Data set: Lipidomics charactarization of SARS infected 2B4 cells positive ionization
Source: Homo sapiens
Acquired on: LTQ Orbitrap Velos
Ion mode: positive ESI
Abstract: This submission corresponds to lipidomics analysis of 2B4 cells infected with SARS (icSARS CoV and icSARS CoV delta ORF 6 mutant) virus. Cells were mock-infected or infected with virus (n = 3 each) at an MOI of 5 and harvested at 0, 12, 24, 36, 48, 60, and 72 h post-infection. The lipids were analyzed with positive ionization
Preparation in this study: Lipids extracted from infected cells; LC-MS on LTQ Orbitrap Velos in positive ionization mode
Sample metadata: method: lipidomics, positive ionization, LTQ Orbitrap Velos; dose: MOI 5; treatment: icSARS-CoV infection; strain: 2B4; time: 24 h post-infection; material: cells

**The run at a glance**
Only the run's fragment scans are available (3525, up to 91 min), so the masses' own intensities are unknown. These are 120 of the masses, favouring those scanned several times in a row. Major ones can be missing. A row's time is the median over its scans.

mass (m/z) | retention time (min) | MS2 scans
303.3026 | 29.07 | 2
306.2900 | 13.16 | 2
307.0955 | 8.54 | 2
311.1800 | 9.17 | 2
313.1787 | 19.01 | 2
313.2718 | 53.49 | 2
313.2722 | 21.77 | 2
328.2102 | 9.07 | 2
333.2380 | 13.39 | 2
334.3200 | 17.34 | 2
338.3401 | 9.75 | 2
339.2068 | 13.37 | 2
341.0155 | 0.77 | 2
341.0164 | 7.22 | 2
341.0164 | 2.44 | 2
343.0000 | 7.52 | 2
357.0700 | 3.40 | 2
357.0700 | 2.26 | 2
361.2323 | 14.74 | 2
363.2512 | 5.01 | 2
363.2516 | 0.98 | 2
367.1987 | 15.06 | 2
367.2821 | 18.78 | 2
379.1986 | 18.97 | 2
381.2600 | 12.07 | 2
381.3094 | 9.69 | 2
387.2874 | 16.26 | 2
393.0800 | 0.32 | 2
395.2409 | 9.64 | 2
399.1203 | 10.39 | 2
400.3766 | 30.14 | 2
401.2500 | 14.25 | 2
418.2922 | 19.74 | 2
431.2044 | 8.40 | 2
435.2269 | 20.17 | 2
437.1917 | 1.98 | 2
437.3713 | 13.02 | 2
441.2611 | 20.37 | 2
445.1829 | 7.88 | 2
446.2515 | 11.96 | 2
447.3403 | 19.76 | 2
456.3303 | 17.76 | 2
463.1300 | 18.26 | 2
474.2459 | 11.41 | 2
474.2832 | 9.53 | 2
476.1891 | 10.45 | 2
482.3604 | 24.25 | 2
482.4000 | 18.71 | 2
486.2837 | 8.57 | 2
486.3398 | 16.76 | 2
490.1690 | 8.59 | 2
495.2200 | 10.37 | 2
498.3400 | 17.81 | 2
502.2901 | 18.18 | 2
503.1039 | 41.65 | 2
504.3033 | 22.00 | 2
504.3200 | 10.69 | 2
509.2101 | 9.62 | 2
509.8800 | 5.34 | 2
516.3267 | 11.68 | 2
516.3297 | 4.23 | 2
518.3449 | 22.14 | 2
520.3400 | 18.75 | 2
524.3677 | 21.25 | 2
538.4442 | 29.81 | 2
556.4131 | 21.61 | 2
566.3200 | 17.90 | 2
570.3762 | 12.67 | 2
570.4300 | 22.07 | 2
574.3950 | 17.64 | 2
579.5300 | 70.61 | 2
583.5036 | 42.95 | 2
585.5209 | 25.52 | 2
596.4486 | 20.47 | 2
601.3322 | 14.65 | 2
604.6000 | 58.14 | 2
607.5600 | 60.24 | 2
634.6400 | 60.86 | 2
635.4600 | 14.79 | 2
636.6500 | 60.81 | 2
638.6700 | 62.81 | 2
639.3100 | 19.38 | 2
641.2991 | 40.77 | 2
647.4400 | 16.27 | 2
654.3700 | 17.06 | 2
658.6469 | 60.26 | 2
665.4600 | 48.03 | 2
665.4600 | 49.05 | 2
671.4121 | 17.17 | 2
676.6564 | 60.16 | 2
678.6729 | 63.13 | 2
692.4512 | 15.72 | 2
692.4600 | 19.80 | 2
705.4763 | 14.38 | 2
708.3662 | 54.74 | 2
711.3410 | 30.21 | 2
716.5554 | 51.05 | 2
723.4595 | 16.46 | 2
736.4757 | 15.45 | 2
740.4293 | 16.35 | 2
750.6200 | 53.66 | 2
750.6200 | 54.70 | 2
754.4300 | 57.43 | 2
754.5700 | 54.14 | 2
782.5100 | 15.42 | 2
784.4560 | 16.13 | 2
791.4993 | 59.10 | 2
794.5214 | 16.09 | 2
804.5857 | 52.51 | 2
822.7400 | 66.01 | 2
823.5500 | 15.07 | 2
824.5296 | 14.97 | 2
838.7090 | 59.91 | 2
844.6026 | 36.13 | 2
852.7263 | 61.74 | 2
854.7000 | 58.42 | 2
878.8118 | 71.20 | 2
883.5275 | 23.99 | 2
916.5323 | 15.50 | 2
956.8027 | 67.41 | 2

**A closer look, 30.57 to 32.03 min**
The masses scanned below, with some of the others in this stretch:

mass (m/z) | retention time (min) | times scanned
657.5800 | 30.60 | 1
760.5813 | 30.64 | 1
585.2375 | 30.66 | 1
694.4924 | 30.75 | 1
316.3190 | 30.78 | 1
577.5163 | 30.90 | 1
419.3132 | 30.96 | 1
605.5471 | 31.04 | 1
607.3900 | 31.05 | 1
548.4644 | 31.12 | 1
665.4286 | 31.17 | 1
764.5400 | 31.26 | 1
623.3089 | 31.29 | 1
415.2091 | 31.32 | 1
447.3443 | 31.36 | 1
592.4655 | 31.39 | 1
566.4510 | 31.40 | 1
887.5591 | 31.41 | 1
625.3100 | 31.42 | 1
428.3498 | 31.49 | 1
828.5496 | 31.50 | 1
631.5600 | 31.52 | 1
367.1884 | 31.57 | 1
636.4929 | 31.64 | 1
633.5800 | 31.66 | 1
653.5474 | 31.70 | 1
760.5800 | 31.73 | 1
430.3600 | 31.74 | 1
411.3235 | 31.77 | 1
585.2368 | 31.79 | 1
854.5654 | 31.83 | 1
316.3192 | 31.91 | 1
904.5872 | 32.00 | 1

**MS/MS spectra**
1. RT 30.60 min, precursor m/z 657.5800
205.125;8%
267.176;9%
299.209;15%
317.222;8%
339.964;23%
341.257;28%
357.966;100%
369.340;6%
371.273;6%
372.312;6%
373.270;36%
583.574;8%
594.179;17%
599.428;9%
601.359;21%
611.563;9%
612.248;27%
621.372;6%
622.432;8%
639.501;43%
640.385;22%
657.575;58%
Ion formula probably C43H77O4+. This scan alone may not settle the call. Some main peaks are unassigned, so the spectrum may be mixed.

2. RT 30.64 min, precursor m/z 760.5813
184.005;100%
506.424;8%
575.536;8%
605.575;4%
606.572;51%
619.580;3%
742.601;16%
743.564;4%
The ion is C42H83NO8P+. This scan alone may not settle the call. Some main peaks are unassigned, so the spectrum may be mixed.

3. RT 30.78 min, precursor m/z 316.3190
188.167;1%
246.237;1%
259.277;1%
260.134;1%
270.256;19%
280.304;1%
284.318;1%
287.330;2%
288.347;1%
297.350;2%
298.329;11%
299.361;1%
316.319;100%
Ion formula probably C19H42NO2+. This scan alone may not settle the call.

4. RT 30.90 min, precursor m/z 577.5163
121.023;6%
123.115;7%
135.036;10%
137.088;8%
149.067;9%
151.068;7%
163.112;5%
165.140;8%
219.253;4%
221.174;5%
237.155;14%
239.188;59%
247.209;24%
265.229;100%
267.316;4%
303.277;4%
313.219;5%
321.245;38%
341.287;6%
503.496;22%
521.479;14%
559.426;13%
Ion formula probably C37H69O4+. This scan alone may not settle the call.

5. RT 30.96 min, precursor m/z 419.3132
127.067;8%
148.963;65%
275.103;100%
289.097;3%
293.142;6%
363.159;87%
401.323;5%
Ion formula probably C26H43O4+. This scan alone may not settle the call. Some main peaks are unassigned, so the spectrum may be mixed.

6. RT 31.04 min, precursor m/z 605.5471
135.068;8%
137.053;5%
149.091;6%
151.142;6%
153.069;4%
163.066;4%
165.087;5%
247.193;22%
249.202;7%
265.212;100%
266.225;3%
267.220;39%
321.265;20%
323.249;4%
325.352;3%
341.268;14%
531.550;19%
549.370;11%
Ion formula probably C39H73O4+.

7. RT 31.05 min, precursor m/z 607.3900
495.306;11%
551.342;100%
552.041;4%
Ion formula probably C38H56O4P+. This scan alone may not settle the call.

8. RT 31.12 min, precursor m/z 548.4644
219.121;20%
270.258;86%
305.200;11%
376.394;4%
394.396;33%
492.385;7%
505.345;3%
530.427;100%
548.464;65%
Ion formula probably C34H62NO4+. This scan alone may not settle the call.

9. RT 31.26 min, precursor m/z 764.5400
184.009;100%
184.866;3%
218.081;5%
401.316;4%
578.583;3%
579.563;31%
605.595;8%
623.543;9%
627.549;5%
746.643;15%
Ion formula probably C40H79NO10P+.

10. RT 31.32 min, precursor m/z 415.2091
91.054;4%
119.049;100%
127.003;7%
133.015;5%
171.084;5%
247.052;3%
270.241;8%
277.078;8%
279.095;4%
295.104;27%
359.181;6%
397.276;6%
Ion formula probably C24H31O6+. This scan alone may not settle the call.
Structure candidates for C24H30O6 [M+H]+, most likely first: CCc1ccc(C2OC3COC(c4ccc(CC)cc4)OC3C(C(O)CO)O2)cc1, p=0.11; Dimethyldibenzylidene sorbitol, Cc1ccc(C2OC3COC(c4ccc(C)c(C)c4)OC3C(C(O)CO)O2)cc1C, p=0.06; something else, p=0.83
Peaks: m/z 119.049 C8H7O+

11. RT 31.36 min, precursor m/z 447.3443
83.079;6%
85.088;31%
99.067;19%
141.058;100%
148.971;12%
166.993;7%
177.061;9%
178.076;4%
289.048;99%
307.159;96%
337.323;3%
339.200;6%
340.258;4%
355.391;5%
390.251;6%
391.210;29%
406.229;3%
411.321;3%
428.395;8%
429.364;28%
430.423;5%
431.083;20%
Ion formula probably C28H47O4+. This scan alone may not settle the call. Some main peaks are unassigned, so the spectrum may be mixed.

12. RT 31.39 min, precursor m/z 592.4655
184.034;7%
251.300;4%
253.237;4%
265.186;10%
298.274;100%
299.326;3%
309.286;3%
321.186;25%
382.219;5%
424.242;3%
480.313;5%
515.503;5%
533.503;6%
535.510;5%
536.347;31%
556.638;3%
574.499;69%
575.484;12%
The ion is C32H67NO6P+. This scan alone may not settle the call.

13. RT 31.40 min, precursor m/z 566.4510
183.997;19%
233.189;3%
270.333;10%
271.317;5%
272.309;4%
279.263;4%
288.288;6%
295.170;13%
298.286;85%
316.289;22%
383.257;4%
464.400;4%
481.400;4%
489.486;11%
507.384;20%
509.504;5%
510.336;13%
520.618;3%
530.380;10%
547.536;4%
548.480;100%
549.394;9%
The ion is C30H65NO6P+. This scan alone may not settle the call.

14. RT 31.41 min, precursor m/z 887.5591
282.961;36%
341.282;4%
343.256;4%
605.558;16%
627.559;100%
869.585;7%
A weak lead: PI 38:4, C47H83O13P, [M+H]+. This scan alone may not settle the call.
Peaks: m/z 341.282 C24H37O+

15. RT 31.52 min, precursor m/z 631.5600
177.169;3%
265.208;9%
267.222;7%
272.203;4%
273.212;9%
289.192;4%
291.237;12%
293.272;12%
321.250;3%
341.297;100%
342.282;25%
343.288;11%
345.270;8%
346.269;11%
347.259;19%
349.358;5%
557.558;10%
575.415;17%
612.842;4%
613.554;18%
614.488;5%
Ion formula probably C41H75O4+. This scan alone may not settle the call. Some main peaks are unassigned, so the spectrum may be mixed.

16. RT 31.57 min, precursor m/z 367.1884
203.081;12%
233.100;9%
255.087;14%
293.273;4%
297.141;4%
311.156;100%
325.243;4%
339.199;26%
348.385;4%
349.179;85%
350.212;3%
The ion is C23H27O4+. This scan alone may not settle the call. Some main peaks are unassigned, so the spectrum may be mixed.

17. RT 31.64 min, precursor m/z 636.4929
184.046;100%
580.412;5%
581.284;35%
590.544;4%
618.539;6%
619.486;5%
Ion formula probably C34H71NO7P+.

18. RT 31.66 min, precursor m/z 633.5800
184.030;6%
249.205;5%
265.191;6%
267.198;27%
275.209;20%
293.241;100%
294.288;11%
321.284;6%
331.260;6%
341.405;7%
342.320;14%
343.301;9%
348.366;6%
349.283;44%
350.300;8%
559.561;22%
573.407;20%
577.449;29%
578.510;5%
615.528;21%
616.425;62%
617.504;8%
Ion formula probably C41H77O4+. This scan alone may not settle the call.

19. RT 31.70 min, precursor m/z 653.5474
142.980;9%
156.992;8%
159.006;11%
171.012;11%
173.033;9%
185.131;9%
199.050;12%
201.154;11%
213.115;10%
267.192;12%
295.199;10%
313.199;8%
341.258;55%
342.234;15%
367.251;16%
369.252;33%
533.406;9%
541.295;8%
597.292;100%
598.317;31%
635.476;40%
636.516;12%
The ion is C43H73O4+. This scan alone may not settle the call. Some main peaks are unassigned, so the spectrum may be mixed.

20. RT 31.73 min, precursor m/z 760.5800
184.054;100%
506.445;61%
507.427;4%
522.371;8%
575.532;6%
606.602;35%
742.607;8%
The ion is C42H83NO8P+. This scan alone may not settle the call.

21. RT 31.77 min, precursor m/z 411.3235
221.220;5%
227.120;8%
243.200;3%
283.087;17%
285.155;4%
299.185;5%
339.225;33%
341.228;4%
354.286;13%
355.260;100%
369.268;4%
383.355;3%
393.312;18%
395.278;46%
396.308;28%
Likely formula C28H42O2 ([M+H]+, ion C28H43O2+). Some main peaks are unassigned, so the spectrum may be mixed.

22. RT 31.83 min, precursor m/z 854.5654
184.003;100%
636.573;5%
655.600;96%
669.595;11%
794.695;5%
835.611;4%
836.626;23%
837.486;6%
Ion formula probably C50H81NO8P+. This scan alone may not settle the call.

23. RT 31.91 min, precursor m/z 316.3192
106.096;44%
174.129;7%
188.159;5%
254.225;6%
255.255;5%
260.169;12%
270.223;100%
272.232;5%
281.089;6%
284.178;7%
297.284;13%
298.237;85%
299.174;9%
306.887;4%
Ion formula probably C19H42NO2+.

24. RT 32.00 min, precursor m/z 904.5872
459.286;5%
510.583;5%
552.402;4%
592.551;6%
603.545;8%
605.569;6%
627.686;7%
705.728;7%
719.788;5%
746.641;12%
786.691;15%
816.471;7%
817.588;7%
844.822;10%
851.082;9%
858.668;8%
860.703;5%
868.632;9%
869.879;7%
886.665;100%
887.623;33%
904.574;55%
Ion formula probably C47H87NO13P+. Some main peaks are unassigned, so the spectrum may be mixed.

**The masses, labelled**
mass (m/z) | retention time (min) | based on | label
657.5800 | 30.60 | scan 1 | tentatively C43H77O4+ (the spectrum may be mixed)
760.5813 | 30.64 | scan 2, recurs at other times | probably C42H83NO8P+ (the spectrum may be mixed) (perhaps background, or a peak's tail)
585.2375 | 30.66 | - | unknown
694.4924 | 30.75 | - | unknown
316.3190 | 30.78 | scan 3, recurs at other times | tentatively C19H42NO2+ (perhaps background, or a peak's tail)
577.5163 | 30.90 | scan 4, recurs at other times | tentatively C37H69O4+ (perhaps background, or a peak's tail)
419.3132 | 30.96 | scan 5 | tentatively C26H43O4+ (the spectrum may be mixed)
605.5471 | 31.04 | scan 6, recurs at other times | tentatively C39H73O4+ (perhaps background, or a peak's tail)
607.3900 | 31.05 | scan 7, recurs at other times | tentatively C38H56O4P+ (perhaps background, or a peak's tail)
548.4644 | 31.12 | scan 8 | tentatively C34H62NO4+
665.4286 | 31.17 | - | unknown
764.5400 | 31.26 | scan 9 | tentatively C40H79NO10P+
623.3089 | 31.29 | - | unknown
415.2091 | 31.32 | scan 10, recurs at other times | tentatively C24H31O6+ (perhaps background, or a peak's tail)
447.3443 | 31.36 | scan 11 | tentatively C28H47O4+ (the spectrum may be mixed)
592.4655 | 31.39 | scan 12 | probably C32H67NO6P+
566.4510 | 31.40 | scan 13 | probably C30H65NO6P+
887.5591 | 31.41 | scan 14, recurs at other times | tentatively PI 38:4, C47H83O13P [M+H]+ (perhaps background, or a peak's tail)
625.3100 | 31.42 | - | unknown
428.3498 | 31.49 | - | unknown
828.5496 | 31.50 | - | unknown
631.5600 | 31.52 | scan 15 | tentatively C41H75O4+ (the spectrum may be mixed)
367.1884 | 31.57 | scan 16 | probably C23H27O4+ (the spectrum may be mixed)
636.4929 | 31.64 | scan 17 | tentatively C34H71NO7P+
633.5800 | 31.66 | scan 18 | tentatively C41H77O4+
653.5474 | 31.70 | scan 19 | probably C43H73O4+ (the spectrum may be mixed)
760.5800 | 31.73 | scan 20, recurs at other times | probably C42H83NO8P+ (perhaps background, or a peak's tail)
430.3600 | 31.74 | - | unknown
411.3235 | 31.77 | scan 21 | probably C28H42O2 [M+H]+ (the spectrum may be mixed)
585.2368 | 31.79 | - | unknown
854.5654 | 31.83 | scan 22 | tentatively C50H81NO8P+
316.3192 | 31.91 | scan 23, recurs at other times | tentatively C19H42NO2+ (perhaps background, or a peak's tail)
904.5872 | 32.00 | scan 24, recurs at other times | tentatively C47H87NO13P+ (the spectrum may be mixed) (perhaps background, or a peak's tail)